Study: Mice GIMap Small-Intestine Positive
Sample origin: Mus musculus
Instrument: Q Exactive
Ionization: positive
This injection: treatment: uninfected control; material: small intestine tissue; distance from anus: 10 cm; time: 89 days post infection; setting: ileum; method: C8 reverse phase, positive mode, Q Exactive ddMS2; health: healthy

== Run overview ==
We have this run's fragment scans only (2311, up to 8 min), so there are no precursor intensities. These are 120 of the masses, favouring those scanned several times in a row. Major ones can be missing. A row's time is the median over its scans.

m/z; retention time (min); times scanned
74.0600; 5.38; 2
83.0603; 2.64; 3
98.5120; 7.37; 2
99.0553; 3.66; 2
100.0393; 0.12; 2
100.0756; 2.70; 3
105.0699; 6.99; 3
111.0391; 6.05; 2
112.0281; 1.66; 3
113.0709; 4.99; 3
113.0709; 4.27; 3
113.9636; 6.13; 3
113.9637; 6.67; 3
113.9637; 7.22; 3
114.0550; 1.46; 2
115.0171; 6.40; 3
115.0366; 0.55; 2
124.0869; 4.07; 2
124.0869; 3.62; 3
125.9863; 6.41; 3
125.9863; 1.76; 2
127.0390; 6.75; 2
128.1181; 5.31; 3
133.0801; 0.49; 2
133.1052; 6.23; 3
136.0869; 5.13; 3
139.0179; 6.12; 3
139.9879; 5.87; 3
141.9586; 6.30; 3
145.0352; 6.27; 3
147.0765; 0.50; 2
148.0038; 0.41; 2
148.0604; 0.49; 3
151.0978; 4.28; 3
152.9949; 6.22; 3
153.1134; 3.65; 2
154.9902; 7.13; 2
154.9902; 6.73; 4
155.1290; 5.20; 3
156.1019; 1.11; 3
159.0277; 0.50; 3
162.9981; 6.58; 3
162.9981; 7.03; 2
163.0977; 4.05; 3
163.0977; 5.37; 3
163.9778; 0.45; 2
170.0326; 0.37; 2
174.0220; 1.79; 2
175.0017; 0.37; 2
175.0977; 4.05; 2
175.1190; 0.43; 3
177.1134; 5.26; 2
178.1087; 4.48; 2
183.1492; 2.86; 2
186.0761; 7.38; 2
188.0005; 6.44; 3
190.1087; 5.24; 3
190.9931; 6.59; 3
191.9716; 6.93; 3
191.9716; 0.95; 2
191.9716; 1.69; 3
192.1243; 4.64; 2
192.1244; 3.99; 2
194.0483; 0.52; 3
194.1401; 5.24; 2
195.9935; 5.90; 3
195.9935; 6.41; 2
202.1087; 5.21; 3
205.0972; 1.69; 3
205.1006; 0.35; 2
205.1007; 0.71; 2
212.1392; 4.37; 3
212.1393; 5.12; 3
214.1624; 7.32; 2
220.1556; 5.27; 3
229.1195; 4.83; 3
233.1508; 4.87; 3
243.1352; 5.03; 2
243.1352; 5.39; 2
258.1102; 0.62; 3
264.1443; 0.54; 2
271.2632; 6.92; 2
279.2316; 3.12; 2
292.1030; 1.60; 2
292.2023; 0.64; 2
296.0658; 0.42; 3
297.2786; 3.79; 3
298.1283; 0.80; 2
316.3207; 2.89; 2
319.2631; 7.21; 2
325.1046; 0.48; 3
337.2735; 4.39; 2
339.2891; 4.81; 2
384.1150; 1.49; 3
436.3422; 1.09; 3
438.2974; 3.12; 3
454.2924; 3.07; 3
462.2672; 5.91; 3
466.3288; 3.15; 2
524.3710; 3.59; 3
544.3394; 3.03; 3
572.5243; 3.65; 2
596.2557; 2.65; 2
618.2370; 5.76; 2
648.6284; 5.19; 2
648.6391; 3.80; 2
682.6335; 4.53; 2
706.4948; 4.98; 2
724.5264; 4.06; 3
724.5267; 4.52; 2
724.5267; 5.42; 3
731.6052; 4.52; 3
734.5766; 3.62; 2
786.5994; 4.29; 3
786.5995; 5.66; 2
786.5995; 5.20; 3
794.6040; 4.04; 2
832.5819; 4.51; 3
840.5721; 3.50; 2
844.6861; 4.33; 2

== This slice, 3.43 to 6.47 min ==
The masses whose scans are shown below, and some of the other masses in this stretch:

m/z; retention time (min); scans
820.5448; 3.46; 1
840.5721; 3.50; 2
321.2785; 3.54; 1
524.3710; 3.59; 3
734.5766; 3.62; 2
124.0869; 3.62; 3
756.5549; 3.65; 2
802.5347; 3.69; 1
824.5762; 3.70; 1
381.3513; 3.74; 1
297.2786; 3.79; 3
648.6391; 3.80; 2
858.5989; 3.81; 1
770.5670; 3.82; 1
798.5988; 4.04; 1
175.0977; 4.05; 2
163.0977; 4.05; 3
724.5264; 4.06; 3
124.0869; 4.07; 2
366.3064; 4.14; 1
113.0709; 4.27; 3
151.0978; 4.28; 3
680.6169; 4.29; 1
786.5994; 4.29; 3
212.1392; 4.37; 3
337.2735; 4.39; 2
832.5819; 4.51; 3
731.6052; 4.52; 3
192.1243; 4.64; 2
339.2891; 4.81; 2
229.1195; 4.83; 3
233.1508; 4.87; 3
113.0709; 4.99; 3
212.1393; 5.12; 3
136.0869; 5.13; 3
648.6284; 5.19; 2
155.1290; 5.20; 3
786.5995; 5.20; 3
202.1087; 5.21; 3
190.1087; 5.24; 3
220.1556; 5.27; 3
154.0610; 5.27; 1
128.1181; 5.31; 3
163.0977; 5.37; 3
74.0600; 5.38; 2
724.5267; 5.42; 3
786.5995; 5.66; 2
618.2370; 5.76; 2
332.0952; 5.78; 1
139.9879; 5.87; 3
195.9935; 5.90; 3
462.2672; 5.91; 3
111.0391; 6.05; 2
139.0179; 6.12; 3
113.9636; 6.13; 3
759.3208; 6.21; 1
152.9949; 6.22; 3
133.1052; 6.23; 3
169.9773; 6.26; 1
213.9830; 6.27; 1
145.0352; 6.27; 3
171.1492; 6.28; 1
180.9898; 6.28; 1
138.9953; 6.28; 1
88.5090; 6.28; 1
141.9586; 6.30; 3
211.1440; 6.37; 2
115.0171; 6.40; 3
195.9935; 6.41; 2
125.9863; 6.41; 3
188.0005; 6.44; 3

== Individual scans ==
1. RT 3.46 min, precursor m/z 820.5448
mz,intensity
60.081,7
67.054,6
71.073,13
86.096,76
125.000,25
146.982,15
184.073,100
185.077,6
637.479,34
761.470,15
Mass differences fit C3H9N to 761.470. Low-mass fragments fit 86.096 C5H12N+, 67.054 C5H7+, 60.081 C3H10N+. No confident formula. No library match.

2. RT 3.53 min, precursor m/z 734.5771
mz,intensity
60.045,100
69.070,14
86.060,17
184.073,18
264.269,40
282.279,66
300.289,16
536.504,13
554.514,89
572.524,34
Likely formula C40H79NO10 ([M+H]+, ion C40H80NO10+). Estimated probability 0.97.
Peaks:
m/z 572.524 C34H70NO5+
m/z 554.514 C34H68NO4+
m/z 536.504 C34H66NO3+
m/z 300.289 C18H38NO2+
m/z 282.279 C18H36NO+
m/z 264.269 C18H34N+
m/z 86.060 C4H8NO+
m/z 69.070 C5H9+
m/z 60.045 C2H6NO+

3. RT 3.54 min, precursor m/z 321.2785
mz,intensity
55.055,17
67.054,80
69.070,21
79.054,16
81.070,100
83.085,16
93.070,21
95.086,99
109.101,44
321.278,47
Composition C21H37O2+; not identified further. Estimated probability 1.00.
Peaks:
m/z 321.278 C21H37O2+ precursor
m/z 109.101 C8H13+
m/z 95.086 C7H11+
m/z 93.070 C7H9+
m/z 83.085 C6H11+
m/z 81.070 C6H9+
m/z 79.054 C6H7+
m/z 69.070 C5H9+
m/z 67.054 C5H7+
m/z 55.055 C4H7+

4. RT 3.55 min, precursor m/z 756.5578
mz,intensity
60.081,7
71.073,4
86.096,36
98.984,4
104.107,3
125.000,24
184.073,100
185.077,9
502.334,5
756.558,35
Lipid PC 34:3 (C42H78NO8P, [M+H]+); chains and positions are not fixed. Estimated probability 0.97.
Peaks:
m/z 756.558 C42H79NO8P+ precursor
m/z 184.073 C5H15NO4P+
m/z 125.000 C2H6O4P+
m/z 86.096 C5H12N+
m/z 60.081 C3H10N+

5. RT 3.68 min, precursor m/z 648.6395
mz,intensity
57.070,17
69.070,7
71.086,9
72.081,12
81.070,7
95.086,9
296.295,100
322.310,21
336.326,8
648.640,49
Best ion formula, uncertain: C41H82N3O2+. Estimated probability 0.69.
Candidates for C41H81N3O2 [M+H]+, with the chance of each:
CCCCCCCCC=CCCCCCCCC(=O)NCCCCNCCCNC(=O)CCCCCCCCCCCCCCC (in silico) 18%
not listed 82%
Peaks:
m/z 648.640 C41H82N3O2+ precursor
m/z 336.326 C22H42NO+
m/z 322.310 C21H40NO+
m/z 296.295 C19H38NO+
m/z 95.086 C7H11+
m/z 81.070 C6H9+
m/z 72.081 C4H10N+
m/z 71.086 C5H11+
m/z 69.070 C5H9+
m/z 57.070 C4H9+

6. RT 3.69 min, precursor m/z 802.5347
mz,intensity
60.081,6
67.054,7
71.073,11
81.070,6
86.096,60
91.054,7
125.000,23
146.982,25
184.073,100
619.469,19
Composition C44H78NNaO8P+; not identified further. Estimated probability 0.97. Likely class: Glycerophospholipids.
Peaks:
m/z 146.982 C2H5NaO4P+
m/z 91.054 C7H7+
m/z 86.096 C5H12N+
m/z 81.070 C6H9+
m/z 67.054 C5H7+
m/z 60.081 C3H10N+

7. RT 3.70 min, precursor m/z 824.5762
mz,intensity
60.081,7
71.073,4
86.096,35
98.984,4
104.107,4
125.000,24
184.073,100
Lipid PC 38:5;O (C46H82NO9P, [M+H]+); chains and positions are not fixed. Estimated probability 0.94.
Peaks:
m/z 184.073 C5H15NO4P+
m/z 125.000 C2H6O4P+
m/z 98.984 H4O4P+
m/z 86.096 C5H12N+
m/z 60.081 C3H10N+

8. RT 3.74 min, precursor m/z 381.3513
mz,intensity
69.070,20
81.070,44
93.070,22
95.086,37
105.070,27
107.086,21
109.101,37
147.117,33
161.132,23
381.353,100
Composition C28H45+; not identified further. Estimated probability 0.99. Likely class: Steroids and steroid derivatives.
Peaks:
m/z 381.353 C28H45+ precursor
m/z 161.132 C12H17+
m/z 147.117 C11H15+
m/z 109.101 C8H13+
m/z 107.086 C8H11+
m/z 105.070 C8H9+
m/z 95.086 C7H11+
m/z 93.070 C7H9+
m/z 81.070 C6H9+
m/z 69.070 C5H9+

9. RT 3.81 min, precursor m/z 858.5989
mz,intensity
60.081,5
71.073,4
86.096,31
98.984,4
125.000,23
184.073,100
phosphatidylcholine; PC 42:8; C50H84NO8P; [M+H]+.
Peaks:
m/z 184.073 C5H15NO4P+
m/z 125.000 C2H6O4P+
m/z 86.096 C5H12N+
m/z 60.081 C3H10N+

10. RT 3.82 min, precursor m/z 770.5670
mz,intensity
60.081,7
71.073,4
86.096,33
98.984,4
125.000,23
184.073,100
Composition C43H81NO8P+; not identified further. Estimated probability 1.00. Likely class: Glycerophospholipids.
Peaks:
m/z 184.073 C5H15NO4P+
m/z 125.000 C2H6O4P+
m/z 98.984 H4O4P+
m/z 86.096 C5H12N+
m/z 60.081 C3H10N+

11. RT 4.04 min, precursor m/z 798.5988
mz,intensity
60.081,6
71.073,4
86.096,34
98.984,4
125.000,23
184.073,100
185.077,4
Composition C45H85NO8P+; not identified further. Estimated probability 0.99. Likely class: Glycerophospholipids.
Peaks:
m/z 184.073 C5H15NO4P+
m/z 125.000 C2H6O4P+
m/z 98.984 H4O4P+
m/z 86.096 C5H12N+
m/z 60.081 C3H10N+

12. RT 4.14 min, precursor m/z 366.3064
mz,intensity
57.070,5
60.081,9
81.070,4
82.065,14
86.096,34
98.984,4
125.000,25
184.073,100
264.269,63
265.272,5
Low-mass fragments fit 86.096 C5H12N+, 82.065 C5H8N+, 60.081 C3H10N+, 57.070 C4H9+. No confident formula. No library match.

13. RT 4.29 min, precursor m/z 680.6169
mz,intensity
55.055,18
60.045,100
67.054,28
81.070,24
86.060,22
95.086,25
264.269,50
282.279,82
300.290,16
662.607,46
Probably Cer 42:2;O4, C42H81NO5, as [M+H]+. Estimated probability 0.78.
Peaks:
m/z 662.607 C42H80NO4+ (loss of H2O)
m/z 300.290 C18H38NO2+
m/z 282.279 C18H36NO+
m/z 264.269 C18H34N+
m/z 95.086 C7H11+
m/z 86.060 C4H8NO+
m/z 81.070 C6H9+
m/z 67.054 C5H7+
m/z 60.045 C2H6NO+
m/z 55.055 C4H7+

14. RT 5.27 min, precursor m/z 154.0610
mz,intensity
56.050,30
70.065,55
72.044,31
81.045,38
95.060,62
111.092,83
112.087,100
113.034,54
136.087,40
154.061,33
Best ion formula, uncertain: C6H8N3O2+. Estimated probability 0.59.
Peaks:
m/z 154.061 C6H8N3O2+ precursor
m/z 113.034 C4H5N2O2+ (loss of C2H3N)
m/z 95.060 C5H7N2+ (loss of CHNO2)
m/z 81.045 C4H5N2+ (loss of C2H3NO2)
m/z 72.044 C3H6NO+ (loss of C3H2N2O)
m/z 70.065 C4H8N+ (loss of C2N2O2)
m/z 56.050 C3H6N+ (loss of C3H2N2O2)

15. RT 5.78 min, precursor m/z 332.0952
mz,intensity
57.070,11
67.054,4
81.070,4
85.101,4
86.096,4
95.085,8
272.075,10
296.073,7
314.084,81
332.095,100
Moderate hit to N-acetylneuraminate, CC(=O)NC1C(O)CC(O)(C(=O)O)OC1C(O)C(O)CO; C11H19NO9 as [M+Na]+. The formula is firmer than the structure. (Organooxygen compounds).
Peaks:
m/z 332.095 C11H19NNaO9+ precursor
m/z 314.084 C11H17NNaO8+ (loss of H2O)
m/z 272.075 C9H15NNaO7+ (loss of C2H4O2)

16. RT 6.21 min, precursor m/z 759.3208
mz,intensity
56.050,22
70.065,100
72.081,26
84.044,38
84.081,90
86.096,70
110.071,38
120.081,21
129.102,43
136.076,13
Low-mass fragments fit 136.076 C8H10NO+, 129.102 C6H13N2O+, 120.081 C8H10N+, 110.071 C5H8N3+, 86.096 C5H12N+, 84.081 C5H10N+, 84.044 C4H6NO+, 72.081 C4H10N+, 70.065 C4H8N+, 56.050 C3H6N+. Possible markers: 120.081 (phenylalanine immonium), 110.071 (histidine immonium), 86.096 (leucine or isoleucine immonium). No confident formula. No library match.

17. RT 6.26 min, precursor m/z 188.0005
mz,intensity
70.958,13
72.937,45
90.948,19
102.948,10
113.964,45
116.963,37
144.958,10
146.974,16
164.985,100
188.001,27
Likely inorganic or metal-containing ion. Estimated probability 0.80.

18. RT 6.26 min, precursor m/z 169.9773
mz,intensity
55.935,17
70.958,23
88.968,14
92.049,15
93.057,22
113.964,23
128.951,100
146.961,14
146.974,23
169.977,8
Likely inorganic or metal-containing ion. Estimated probability 0.80.

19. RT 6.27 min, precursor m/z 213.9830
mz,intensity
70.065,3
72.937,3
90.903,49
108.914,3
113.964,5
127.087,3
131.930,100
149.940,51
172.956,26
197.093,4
Likely inorganic or metal-containing ion. Estimated probability 0.80.

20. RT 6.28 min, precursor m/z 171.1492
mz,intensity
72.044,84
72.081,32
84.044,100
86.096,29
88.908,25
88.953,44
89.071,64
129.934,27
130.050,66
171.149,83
Likely formula C9H18N2O ([M+H]+, ion C9H19N2O+). Estimated probability 0.84.
Candidates for C9H18N2O [M+H]+, with the chance of each:
3-Cyclohexyl-1,1-dimethylurea, CN(C)C(=O)NC1CCCCC1 30%
not listed 70%
Peaks:
m/z 171.149 C9H19N2O+ precursor
m/z 89.071 C3H9N2O+ (loss of C6H10)
m/z 86.096 C5H12N+ (loss of C4H7NO)
m/z 84.044 C4H6NO+ (loss of C5H13N)
m/z 72.081 C4H10N+ (loss of C5H9NO)
m/z 72.044 C3H6NO+ (loss of C6H13N)

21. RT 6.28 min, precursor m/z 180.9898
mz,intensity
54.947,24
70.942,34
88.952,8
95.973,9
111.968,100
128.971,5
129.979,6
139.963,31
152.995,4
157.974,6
Likely inorganic or metal-containing ion. Estimated probability 0.80.

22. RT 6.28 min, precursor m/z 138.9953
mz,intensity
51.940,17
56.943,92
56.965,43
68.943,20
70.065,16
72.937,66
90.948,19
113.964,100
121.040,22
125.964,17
Likely inorganic or metal-containing ion. Estimated probability 0.80.

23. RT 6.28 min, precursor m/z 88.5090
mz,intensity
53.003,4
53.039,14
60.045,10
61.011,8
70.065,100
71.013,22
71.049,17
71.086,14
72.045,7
No confident formula. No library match.

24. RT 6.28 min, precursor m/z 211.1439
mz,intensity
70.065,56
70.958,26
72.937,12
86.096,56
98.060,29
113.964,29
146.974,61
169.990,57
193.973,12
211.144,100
Composition C11H19N2O2+; not identified further. A better scan would help confirm this.

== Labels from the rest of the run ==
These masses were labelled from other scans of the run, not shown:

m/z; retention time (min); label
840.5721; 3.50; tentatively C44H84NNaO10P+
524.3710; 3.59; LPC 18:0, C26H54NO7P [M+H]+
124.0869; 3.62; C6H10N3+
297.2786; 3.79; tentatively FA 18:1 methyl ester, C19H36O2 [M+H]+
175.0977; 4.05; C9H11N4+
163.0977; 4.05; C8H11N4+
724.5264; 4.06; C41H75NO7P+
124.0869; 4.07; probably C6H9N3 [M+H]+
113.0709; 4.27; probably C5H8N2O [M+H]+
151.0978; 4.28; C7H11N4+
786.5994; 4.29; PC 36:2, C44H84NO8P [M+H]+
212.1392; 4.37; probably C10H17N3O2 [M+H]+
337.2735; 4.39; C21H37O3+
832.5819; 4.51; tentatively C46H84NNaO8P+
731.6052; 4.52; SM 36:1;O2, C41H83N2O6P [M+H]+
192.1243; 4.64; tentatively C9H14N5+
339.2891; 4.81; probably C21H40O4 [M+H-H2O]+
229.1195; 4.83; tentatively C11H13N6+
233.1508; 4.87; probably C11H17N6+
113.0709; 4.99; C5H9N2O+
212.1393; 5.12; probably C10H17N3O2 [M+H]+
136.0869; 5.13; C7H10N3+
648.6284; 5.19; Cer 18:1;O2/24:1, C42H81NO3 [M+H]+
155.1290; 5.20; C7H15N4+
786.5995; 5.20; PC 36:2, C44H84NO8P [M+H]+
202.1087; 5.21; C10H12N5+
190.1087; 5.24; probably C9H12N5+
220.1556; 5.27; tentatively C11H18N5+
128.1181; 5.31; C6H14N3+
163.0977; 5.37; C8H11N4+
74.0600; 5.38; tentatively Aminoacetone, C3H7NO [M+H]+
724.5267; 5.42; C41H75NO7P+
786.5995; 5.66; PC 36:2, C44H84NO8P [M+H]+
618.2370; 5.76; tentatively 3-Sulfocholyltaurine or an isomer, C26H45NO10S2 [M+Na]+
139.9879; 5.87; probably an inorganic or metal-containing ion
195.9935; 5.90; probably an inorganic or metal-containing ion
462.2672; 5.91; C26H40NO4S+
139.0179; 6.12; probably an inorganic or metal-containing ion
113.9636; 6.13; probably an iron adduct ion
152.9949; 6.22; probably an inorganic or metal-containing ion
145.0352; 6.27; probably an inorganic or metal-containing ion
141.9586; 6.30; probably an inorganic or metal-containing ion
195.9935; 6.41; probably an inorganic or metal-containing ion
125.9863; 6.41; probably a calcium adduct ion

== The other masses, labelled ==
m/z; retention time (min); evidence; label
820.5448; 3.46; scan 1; unknown
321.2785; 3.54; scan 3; C21H37O2+
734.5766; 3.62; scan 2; probably C40H79NO10 [M+H]+
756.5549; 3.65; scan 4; PC 34:3, C42H78NO8P [M+H]+
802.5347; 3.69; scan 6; C44H78NNaO8P+
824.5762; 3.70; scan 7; PC 38:5;O, C46H82NO9P [M+H]+
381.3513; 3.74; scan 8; C28H45+
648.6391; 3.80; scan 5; tentatively C41H82N3O2+
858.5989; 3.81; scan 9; PC 42:8, C50H84NO8P [M+H]+
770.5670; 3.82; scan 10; C43H81NO8P+
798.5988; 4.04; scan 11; C45H85NO8P+
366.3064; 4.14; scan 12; unknown
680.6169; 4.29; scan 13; likely Cer 42:2;O4, C42H81NO5 [M+H]+
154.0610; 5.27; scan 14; tentatively C6H8N3O2+
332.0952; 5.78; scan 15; tentatively N-acetylneuraminate or an isomer, C11H19NO9 [M+Na]+
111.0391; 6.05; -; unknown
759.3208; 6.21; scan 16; unknown
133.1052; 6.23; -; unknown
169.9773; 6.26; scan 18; probably an inorganic or metal-containing ion
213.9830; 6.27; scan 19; probably an inorganic or metal-containing ion
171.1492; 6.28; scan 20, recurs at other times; probably C9H18N2O [M+H]+ (perhaps background, or a peak's tail)
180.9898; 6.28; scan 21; probably an inorganic or metal-containing ion
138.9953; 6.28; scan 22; probably an inorganic or metal-containing ion
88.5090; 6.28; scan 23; unknown
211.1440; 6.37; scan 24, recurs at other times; probably C11H19N2O2+ (perhaps background, or a peak's tail)
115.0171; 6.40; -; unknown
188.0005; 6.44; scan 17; probably an inorganic or metal-containing ion